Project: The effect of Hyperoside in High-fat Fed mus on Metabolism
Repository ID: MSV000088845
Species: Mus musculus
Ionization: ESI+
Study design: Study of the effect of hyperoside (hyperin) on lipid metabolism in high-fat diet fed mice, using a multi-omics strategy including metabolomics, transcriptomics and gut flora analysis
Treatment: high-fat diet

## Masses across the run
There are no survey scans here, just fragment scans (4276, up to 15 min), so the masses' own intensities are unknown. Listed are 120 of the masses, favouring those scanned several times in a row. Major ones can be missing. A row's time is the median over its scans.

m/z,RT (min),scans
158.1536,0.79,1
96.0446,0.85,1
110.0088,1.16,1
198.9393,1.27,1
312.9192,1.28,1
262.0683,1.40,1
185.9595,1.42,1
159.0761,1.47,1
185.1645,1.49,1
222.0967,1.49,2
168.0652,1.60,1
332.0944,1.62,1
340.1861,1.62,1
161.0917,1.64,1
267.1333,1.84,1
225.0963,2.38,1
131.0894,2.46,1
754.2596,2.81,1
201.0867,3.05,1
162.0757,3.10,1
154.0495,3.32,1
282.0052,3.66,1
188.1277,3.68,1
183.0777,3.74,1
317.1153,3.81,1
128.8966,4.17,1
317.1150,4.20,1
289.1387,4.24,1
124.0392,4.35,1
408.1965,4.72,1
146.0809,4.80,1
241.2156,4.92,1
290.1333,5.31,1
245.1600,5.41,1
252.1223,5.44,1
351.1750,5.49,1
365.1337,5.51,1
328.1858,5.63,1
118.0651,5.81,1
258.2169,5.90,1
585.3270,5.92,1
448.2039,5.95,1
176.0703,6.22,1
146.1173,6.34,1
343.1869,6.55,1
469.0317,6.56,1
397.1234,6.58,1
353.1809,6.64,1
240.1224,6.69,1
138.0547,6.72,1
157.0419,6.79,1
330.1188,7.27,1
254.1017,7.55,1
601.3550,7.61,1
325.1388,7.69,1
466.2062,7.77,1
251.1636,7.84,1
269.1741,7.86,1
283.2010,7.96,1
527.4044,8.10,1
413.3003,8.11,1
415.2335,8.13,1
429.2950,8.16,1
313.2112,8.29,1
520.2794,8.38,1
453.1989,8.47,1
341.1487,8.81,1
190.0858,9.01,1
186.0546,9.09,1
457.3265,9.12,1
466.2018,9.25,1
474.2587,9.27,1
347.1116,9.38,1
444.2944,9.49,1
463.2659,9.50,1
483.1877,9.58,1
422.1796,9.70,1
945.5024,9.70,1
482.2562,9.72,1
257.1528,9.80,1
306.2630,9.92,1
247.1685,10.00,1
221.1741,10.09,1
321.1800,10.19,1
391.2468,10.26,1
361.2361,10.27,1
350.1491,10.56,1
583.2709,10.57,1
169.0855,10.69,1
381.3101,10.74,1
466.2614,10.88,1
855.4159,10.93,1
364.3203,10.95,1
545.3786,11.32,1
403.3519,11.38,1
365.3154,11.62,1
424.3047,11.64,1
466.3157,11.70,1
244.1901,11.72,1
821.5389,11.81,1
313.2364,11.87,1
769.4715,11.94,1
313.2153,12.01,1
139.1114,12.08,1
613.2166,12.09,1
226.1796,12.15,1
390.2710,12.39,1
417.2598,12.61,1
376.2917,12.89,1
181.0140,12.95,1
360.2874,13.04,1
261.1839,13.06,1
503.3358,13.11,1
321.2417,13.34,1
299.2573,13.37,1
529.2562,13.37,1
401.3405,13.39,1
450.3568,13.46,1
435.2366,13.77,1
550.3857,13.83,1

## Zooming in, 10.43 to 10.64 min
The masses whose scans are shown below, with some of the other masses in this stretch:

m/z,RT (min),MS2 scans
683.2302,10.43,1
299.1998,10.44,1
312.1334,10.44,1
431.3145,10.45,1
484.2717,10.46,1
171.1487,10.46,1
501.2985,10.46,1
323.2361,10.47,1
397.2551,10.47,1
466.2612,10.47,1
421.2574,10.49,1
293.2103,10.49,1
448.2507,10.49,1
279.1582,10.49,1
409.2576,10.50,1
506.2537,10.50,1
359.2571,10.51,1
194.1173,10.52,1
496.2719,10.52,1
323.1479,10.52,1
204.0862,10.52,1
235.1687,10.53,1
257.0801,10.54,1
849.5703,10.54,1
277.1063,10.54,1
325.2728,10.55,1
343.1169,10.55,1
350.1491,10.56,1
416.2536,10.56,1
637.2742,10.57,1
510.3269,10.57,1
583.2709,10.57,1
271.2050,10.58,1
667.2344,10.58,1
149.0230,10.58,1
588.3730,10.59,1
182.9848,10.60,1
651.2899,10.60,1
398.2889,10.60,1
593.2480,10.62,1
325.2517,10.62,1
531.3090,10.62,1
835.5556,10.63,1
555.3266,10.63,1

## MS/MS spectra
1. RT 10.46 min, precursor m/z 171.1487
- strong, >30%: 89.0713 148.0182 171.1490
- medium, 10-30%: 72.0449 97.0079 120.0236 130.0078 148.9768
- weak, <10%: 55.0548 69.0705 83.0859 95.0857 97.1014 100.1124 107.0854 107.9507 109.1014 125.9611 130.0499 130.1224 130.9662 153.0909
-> Tentative composition C9H19N2O+. This spectrum alone may not be enough to confirm it.

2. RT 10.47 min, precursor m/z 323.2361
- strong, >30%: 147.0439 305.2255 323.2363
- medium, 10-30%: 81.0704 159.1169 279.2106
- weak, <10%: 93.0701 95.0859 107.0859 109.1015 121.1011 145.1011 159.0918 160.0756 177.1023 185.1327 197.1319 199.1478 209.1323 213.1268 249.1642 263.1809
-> Tentative composition C23H31O+. Possibly formed in the source.
Peak formulas, by exact mass: 323.2363 C23H31O+ precursor | 305.2255 C23H29+ loss of H2O | 279.2106 C21H27+ loss of C2H4O | 249.1642 C19H21+ loss of C4H10O | 213.1268 C15H17O+ | 209.1323 C16H17+ | 199.1478 C15H19+ | 197.1319 C15H17+ | 185.1327 C14H17+ | 159.1169 C12H15+ | 145.1011 C11H13+ | 121.1011 C9H13+ | 109.1015 C8H13+ | 107.0859 C8H11+ | 95.0859 C7H11+ | 93.0701 C7H9+ | 81.0704 C6H9+

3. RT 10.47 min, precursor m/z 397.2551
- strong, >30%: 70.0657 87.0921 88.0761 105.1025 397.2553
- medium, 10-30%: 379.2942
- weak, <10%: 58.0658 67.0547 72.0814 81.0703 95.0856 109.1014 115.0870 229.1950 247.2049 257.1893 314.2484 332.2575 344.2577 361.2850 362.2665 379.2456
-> By mass alone: 115.0870 C5H11N2O+, 109.1014 C8H13+, 105.1025 C4H13N2O+, 95.0856 C7H11+, 88.0761 C4H10NO+, 87.0921 C4H11N2+, 81.0703 C6H9+.

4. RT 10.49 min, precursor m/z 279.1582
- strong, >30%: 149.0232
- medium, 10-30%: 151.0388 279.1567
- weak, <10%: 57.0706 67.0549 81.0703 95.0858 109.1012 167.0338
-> Tentatively Dibutyl phthalate, CCCCOC(=O)c1ccccc1C(=O)OCCCC or a related isomer (C16H22O4, [M+H]+). Likely class: Benzene and substituted derivatives.
Peak formulas, by exact mass: 279.1567 C16H23O4+ precursor | 151.0388 C8H7O3+ | 149.0232 C8H5O3+ | 95.0858 C7H11+ | 81.0703 C6H9+ | 57.0706 C4H9+

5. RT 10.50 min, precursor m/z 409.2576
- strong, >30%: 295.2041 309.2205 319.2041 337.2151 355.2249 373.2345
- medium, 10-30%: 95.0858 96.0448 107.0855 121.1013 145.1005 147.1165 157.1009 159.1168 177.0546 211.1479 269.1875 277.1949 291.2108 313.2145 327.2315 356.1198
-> Ion C23H37O6+, likely [M+H]+ of C23H36O6; structure open.

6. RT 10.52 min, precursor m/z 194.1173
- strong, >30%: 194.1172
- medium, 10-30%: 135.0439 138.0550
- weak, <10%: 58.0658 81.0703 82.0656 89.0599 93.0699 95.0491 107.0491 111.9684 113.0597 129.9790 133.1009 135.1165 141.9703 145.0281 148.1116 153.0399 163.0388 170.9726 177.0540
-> Ion C11H16NO2+, likely [M+H]+ of C11H15NO2; structure open.
Peak formulas, by exact mass: 194.1172 C11H16NO2+ precursor | 148.1116 C10H14N+ loss of CH2O2 | 138.0550 C7H8NO2+ loss of C4H8 | 135.1165 C10H15+ loss of CHNO2 | 135.0439 C8H7O2+ loss of C3H9N | 133.1009 C10H13+ loss of CH3NO2 | 113.0597 C6H9O2+ loss of C5H7N | 107.0491 C7H7O+ loss of C4H9NO | 95.0491 C6H7O+ loss of C5H9NO | 93.0699 C7H9+ | 82.0656 C5H8N+ | 81.0703 C6H9+ | 58.0658 C3H8N+
Ranked candidates for C11H15NO2 [M+H]+: Isobutamben, CC(C)COC(=O)c1ccc(N)cc1 0.22 | something else 0.78

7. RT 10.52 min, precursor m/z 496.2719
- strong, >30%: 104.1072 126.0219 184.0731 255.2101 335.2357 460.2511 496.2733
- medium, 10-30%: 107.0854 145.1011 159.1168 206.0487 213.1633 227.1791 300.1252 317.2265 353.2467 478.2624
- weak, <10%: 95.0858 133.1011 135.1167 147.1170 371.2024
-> Mass differences fit H2O to 478.2624, 2 H2O to 460.2511. By mass alone: 159.1168 C12H15+, 147.1170 C11H15+, 145.1011 C11H13+, 135.1167 C10H15+, 133.1011 C10H13+, 107.0854 C8H11+, 104.1072 C5H14NO+, 95.0858 C7H11+. Often a marker: 104.1072 (choline); isomers are possible. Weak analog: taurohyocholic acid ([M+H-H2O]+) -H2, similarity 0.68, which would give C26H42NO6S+.

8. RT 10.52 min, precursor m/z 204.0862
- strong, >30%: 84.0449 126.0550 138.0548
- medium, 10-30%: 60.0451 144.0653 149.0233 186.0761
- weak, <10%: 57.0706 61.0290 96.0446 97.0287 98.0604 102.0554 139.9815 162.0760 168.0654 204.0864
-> Likely N-acetylglucosamine, CC(=O)NC1C(O)OC(CO)C(O)C1O or a close isomer (C8H15NO6, [M+H-H2O]+). Likely class: Organooxygen compounds.
Peak formulas, by exact mass: 204.0864 C8H14NO5+ precursor | 186.0761 C8H12NO4+ loss of H2O | 168.0654 C8H10NO3+ loss of 2 H2O | 162.0760 C6H12NO4+ loss of C2H2O | 144.0653 C6H10NO3+ loss of C2H4O2 | 138.0548 C7H8NO2+ | 126.0550 C6H8NO2+ loss of C2H6O3 | 98.0604 C5H8NO+ | 96.0446 C5H6NO+ | 84.0449 C4H6NO+ | 60.0451 C2H6NO+ | 57.0706 C4H9+
Ranked candidates for C8H15NO6 [M+H-H2O]+: N-acetylglucosamine, CC(=O)NC1C(O)OC(CO)C(O)C1O 0.22 | N-Acetyl-D-Mannosamine, CC(=O)NC(C=O)C(O)C(O)C(O)CO 0.05 | something else 0.73

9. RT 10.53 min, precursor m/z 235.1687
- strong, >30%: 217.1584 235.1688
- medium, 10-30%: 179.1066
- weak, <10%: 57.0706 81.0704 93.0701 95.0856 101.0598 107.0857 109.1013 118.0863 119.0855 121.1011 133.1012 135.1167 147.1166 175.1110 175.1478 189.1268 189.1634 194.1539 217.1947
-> Ion C15H23O2+, likely [M+H]+ of C15H22O2; structure open.
Peak formulas, by exact mass: 235.1688 C15H23O2+ precursor | 217.1584 C15H21O+ loss of H2O | 189.1634 C14H21+ loss of CH2O2 | 189.1268 C13H17O+ loss of C2H6O | 179.1066 C11H15O2+ loss of C4H8 | 175.1478 C13H19+ loss of C2H4O2 | 175.1110 C12H15O+ loss of C3H8O | 147.1166 C11H15+ loss of C4H8O2 | 135.1167 C10H15+ | 133.1012 C10H13+ | 121.1011 C9H13+ | 119.0855 C9H11+ | 109.1013 C8H13+ | 107.0857 C8H11+ | 101.0598 C5H9O2+ | 95.0856 C7H11+ | 93.0701 C7H9+ | 81.0704 C6H9+ | 57.0706 C4H9+
Ranked candidates for C15H22O2 [M+H]+: Valerenic acid, CC(=CC1CCC(C)C2CCC(C)=C12)C(=O)O 0.48 | something else 0.52

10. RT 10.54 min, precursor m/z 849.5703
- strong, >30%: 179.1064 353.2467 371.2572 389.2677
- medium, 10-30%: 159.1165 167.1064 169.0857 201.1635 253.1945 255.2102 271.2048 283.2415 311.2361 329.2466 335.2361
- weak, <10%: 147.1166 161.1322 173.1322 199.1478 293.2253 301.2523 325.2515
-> Composition C48H81O12+; not identified further. Likely class: Steroids and steroid derivatives.
Peak formulas, by exact mass: 389.2677 C24H37O4+ | 371.2572 C24H35O3+ | 353.2467 C24H33O2+ | 335.2361 C24H31O+ | 329.2466 C22H33O2+ | 311.2361 C22H31O+ | 301.2523 C21H33O+ | 283.2415 C21H31+ | 271.2048 C19H27O+ | 255.2102 C19H27+ | 253.1945 C19H25+ | 201.1635 C15H21+ | 199.1478 C15H19+ | 179.1064 C11H15O2+ | 173.1322 C13H17+ | 169.0857 C9H13O3+ | 167.1064 C10H15O2+ | 161.1322 C12H17+ | 159.1165 C12H15+ | 147.1166 C11H15+

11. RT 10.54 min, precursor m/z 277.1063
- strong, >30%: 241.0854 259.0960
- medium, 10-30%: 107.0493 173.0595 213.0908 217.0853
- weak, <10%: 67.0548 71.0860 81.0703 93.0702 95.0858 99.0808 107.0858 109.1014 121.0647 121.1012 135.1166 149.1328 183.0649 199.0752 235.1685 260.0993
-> Ion C15H17O5+, likely [M+H]+ of C15H16O5; structure open.
Peak formulas, by exact mass: 259.0960 C15H15O4+ loss of H2O | 241.0854 C15H13O3+ loss of 2 H2O | 217.0853 C13H13O3+ loss of C2H4O2 | 213.0908 C14H13O2+ loss of CH2O2 + H2O | 199.0752 C13H11O2+ loss of C2H6O3 | 183.0649 C9H11O4+ loss of C6H6O | 173.0595 C11H9O2+ | 121.1012 C9H13+ | 107.0858 C8H11+ | 107.0493 C7H7O+ | 95.0858 C7H11+ | 93.0702 C7H9+ | 81.0703 C6H9+

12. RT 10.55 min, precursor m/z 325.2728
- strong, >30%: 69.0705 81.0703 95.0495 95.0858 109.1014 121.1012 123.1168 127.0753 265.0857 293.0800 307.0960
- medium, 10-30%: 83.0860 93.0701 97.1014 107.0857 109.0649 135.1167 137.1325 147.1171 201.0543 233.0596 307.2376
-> Composition C20H37O3+; not identified further.
Peak formulas, by exact mass: 147.1171 C11H15+ | 137.1325 C10H17+ | 135.1167 C10H15+ | 127.0753 C7H11O2+ | 123.1168 C9H15+ | 121.1012 C9H13+ | 109.1014 C8H13+ | 109.0649 C7H9O+ | 107.0857 C8H11+ | 97.1014 C7H13+ | 95.0858 C7H11+ | 95.0495 C6H7O+ | 93.0701 C7H9+ | 83.0860 C6H11+ | 81.0703 C6H9+ | 69.0705 C5H9+

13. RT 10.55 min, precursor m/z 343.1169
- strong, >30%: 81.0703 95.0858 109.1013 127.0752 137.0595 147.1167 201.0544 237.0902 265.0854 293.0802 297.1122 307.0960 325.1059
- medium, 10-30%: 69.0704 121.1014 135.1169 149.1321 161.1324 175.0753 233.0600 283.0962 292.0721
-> Composition C19H19O6+; not identified further.
Peak formulas, by exact mass: 307.0960 C19H15O4+ loss of 2 H2O | 297.1122 C18H17O4+ loss of CH2O2 | 293.0802 C18H13O4+ | 292.0721 C18H12O4+• | 283.0962 C17H15O4+ loss of C2H4O2 | 265.0854 C17H13O3+ loss of C2H6O3 | 237.0902 C16H13O2+ | 233.0600 C16H9O2+ | 201.0544 C12H9O3+ | 175.0753 C11H11O2+ | 147.1167 C11H15+ | 137.0595 C8H9O2+ | 127.0752 C7H11O2+ | 121.1014 C9H13+ | 109.1013 C8H13+ | 95.0858 C7H11+ | 81.0703 C6H9+ | 69.0704 C5H9+

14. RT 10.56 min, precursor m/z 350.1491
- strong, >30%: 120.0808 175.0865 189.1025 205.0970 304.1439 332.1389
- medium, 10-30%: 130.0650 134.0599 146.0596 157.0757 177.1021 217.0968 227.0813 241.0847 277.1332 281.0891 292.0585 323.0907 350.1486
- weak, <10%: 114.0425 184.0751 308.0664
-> Ion C20H20N3O3+, likely [M+H]+ of C20H19N3O3; structure open.
Peak formulas, by exact mass: 350.1486 C20H20N3O3+ precursor | 332.1389 C20H18N3O2+ loss of H2O | 304.1439 C19H18N3O+ loss of CH2O2 | 277.1332 C18H17N2O+ loss of C2H3NO2 | 241.0847 C13H11N3O2+• | 227.0813 C13H11N2O2+ | 217.0968 C12H13N2O2+ | 205.0970 C11H13N2O2+ | 189.1025 C11H13N2O+ | 184.0751 C12H10NO+ | 177.1021 C10H13N2O+ | 175.0865 C10H11N2O+ | 157.0757 C10H9N2+ | 146.0596 C9H8NO+ | 134.0599 C8H8NO+ | 130.0650 C9H8N+ | 120.0808 C8H10N+
Ranked candidates for C20H19N3O3 [M+H]+: O=C1NC(Cc2ccccc2)C(=O)N2C1CC1(O)c3ccccc3NC21 0.50 | O=C1NC(Cc2cn(O)c3ccccc23)C(=O)NC1Cc1ccccc1 0.06 | something else 0.44

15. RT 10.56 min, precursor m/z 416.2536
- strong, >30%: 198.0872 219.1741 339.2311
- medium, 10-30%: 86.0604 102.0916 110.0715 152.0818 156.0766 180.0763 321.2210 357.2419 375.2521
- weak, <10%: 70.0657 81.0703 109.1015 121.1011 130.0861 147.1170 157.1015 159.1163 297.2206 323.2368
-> Tentative composition C23H34N3O4+.
Peak formulas, by exact mass: 375.2521 C21H33N3O3+• | 297.2206 C21H29O+ | 219.1741 C15H23O+ | 198.0872 C8H12N3O3+ | 180.0763 C8H10N3O2+ | 159.1163 C12H15+ | 157.1015 C12H13+ | 156.0766 C6H10N3O2+ | 152.0818 C7H10N3O+ | 147.1170 C11H15+ | 130.0861 C6H12NO2+ | 121.1011 C9H13+ | 110.0715 C5H8N3+ | 109.1015 C8H13+ | 102.0916 C5H12NO+ | 86.0604 C4H8NO+ | 81.0703 C6H9+ | 70.0657 C4H8N+

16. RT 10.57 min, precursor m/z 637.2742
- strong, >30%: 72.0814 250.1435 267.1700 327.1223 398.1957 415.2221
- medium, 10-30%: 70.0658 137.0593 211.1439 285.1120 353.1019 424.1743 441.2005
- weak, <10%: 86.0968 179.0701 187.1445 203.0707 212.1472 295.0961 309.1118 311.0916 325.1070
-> By mass alone: 86.0968 C5H12N+.

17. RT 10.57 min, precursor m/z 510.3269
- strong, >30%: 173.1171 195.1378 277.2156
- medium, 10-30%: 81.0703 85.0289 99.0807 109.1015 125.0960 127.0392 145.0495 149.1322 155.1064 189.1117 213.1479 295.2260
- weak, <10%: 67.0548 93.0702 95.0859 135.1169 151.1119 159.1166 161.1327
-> Ion C24H48NO10+, likely [M+NH4]+ of C24H44O10; structure open.
Peak formulas, by exact mass: 277.2156 C18H29O2+ | 213.1479 C12H21O3+ | 195.1378 C12H19O2+ | 189.1117 C9H17O4+ | 173.1171 C9H17O3+ | 161.1327 C12H17+ | 159.1166 C12H15+ | 155.1064 C9H15O2+ | 151.1119 C10H15O+ | 149.1322 C11H17+ | 145.0495 C6H9O4+ | 135.1169 C10H15+ | 127.0392 C6H7O3+ | 125.0960 C8H13O+ | 109.1015 C8H13+ | 99.0807 C6H11O+ | 95.0859 C7H11+ | 93.0702 C7H9+ | 85.0289 C4H5O2+ | 81.0703 C6H9+ | 67.0548 C5H7+

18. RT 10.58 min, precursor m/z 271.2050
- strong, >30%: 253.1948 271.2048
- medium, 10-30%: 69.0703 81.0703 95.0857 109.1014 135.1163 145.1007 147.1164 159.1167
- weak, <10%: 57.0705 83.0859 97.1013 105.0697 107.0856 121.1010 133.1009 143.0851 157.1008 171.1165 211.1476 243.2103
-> Composition C19H27O+; not identified further.
Peak formulas, by exact mass: 271.2048 C19H27O+ precursor | 253.1948 C19H25+ loss of H2O | 243.2103 C18H27+ loss of CO | 211.1476 C16H19+ loss of C3H8O | 171.1165 C13H15+ | 159.1167 C12H15+ | 157.1008 C12H13+ | 147.1164 C11H15+ | 145.1007 C11H13+ | 143.0851 C11H11+ | 135.1163 C10H15+ | 133.1009 C10H13+ | 121.1010 C9H13+ | 109.1014 C8H13+ | 107.0856 C8H11+ | 105.0697 C8H9+ | 97.1013 C7H13+ | 95.0857 C7H11+ | 83.0859 C6H11+ | 81.0703 C6H9+ | 69.0703 C5H9+ | 57.0705 C4H9+

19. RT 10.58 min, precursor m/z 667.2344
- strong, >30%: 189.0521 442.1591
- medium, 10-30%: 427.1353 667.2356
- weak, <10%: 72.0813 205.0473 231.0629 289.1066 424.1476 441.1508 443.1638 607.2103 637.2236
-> Ion C33H40NaO13+, likely [M+Na]+ of C33H40O13; structure open. Likely class: Furanoid lignans.
Peak formulas, by exact mass: 667.2356 C33H40NaO13+ precursor | 637.2236 C32H38NaO12+ loss of CH2O | 442.1591 C22H27NaO8+• | 427.1353 C21H24NaO8+ | 205.0473 C9H10NaO4+ | 189.0521 C9H10NaO3+
Ranked candidates for C33H40O13 [M+Na]+: COc1cc(C2OCC3C(c4cc(OC)c(OC(CO)C(O)c5ccc(OC)c(O)c5OC)c(OC)c4)OCC23)cc(OC)c1O 0.06 | COc1cc(C(O)C(CO)Oc2c(OC)cc(C3OCC4C(c5cc(OC)c(O)c(OC)c5)OCC34)cc2OC)cc(OC)c1O 0.05 | COc1cc(CC2COC(c3cc(OC)c(OC(CO)C(=O)c4cc(OC)c(O)c(OC)c4)c(OC)c3)C2CO)cc(OC)c1O (in silico) 0.03 | something else 0.86

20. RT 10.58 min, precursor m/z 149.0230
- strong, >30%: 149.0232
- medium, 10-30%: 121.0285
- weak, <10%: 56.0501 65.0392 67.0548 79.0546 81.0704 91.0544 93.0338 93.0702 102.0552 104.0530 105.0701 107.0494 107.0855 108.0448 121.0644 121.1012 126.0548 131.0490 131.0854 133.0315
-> Composition C8H5O3+; not identified further.

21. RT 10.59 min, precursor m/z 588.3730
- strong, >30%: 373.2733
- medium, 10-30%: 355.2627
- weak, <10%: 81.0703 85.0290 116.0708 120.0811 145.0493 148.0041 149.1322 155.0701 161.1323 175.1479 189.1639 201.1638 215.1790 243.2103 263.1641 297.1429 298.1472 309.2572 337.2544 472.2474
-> Tentative composition C30H54NO10+. Some main peaks are unassigned, so the spectrum may be mixed.

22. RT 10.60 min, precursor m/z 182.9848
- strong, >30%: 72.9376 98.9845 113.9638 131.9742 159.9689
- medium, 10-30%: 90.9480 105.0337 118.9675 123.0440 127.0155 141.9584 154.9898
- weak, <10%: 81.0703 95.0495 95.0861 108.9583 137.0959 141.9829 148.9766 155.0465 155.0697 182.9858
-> Reads as iron adduct ion (FeC5H7N2O2+).

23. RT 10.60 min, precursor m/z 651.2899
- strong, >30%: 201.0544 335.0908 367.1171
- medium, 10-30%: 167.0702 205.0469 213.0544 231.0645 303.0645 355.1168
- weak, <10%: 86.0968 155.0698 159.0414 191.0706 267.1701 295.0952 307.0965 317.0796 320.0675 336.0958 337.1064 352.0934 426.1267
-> Tentative composition C35H43N2O10+.
Peak formulas, by exact mass: 367.1171 C21H19O6+ | 355.1168 C20H19O6+ | 335.0908 C20H15O5+ | 307.0965 C19H15O4+ | 303.0645 C19H11O4+ | 231.0645 C13H11O4+ | 213.0544 C13H9O3+ | 201.0544 C12H9O3+ | 191.0706 C11H11O3+ | 167.0702 C9H11O3+ | 155.0698 C8H11O3+

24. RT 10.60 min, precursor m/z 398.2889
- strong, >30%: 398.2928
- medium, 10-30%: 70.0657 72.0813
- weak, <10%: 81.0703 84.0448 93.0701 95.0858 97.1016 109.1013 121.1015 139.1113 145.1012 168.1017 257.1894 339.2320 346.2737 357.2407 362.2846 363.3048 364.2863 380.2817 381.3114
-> By mass alone: 145.1012 C11H13+, 139.1113 C9H15O+, 121.1015 C9H13+, 109.1013 C8H13+, 97.1016 C7H13+, 95.0858 C7H11+, 93.0701 C7H9+, 84.0448 C4H6NO+, 81.0703 C6H9+. Often a marker: 84.0448 (glutamate or glutamine fragment); isomers are possible.

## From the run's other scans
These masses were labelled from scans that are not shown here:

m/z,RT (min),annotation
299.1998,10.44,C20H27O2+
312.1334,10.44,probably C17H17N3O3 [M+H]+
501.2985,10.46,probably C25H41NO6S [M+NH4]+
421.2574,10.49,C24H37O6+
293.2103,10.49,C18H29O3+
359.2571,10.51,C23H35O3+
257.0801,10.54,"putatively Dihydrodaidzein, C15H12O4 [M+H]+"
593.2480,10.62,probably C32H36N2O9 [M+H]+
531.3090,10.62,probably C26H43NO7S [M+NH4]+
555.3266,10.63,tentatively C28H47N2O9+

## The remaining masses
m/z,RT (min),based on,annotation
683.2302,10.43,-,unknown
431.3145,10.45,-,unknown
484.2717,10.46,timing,probably [M+H]+ of the molecule that gives 501.2985 (C25H41NO6S)
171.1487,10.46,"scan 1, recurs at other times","tentatively C9H19N2O+ (perhaps background, or a peak's tail)"
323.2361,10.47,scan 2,tentatively C23H31O+
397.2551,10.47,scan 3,unknown
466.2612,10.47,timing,probably [M+H-H2O]+ of the molecule that gives 501.2985 (C25H41NO6S)
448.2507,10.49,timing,probably [M+H-2H2O]+ of the molecule that gives 501.2985 (C25H41NO6S)
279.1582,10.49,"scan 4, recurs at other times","tentatively Dibutyl phthalate or an isomer, C16H22O4 [M+H]+, usually a lab contaminant (perhaps background, or a peak's tail)"
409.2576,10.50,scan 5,probably C23H36O6 [M+H]+
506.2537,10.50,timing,probably [M+Na]+ of the molecule that gives 501.2985 (C25H41NO6S)
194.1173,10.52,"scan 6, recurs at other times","probably C11H15NO2 [M+H]+ (perhaps background, or a peak's tail)"
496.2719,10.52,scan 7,unknown
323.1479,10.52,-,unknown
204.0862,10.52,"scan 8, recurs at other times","likely N-acetylglucosamine or an isomer, C8H15NO6 [M+H-H2O]+ (perhaps background, or a peak's tail)"
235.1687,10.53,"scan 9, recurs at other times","probably C15H22O2 [M+H]+ (perhaps background, or a peak's tail)"
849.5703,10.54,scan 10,C48H81O12+
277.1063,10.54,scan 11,probably C15H16O5 [M+H]+
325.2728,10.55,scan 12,C20H37O3+
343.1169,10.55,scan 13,C19H19O6+
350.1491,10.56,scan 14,probably C20H19N3O3 [M+H]+
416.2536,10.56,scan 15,tentatively C23H34N3O4+
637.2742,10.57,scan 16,unknown
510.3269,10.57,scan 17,probably C24H44O10 [M+NH4]+
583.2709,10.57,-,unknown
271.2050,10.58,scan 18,C19H27O+
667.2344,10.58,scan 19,probably C33H40O13 [M+Na]+
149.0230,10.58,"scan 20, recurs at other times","probably C8H5O3+ (perhaps background, or a peak's tail)"
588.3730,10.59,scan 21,tentatively C30H54NO10+ (the spectrum may be mixed)
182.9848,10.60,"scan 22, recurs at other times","probably an iron adduct ion (perhaps background, or a peak's tail)"
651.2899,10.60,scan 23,tentatively C35H43N2O10+
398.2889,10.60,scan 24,unknown
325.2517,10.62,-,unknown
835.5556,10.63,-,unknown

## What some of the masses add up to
- At 10.46 min, 5 masses probably come from one molecule, C25H41NO6S: 501.2985 [M+NH4]+, 484.2717 [M+H]+, 506.2537 [M+Na]+, 466.2612 [M+H-H2O]+ and 448.2507 [M+H-2H2O]+.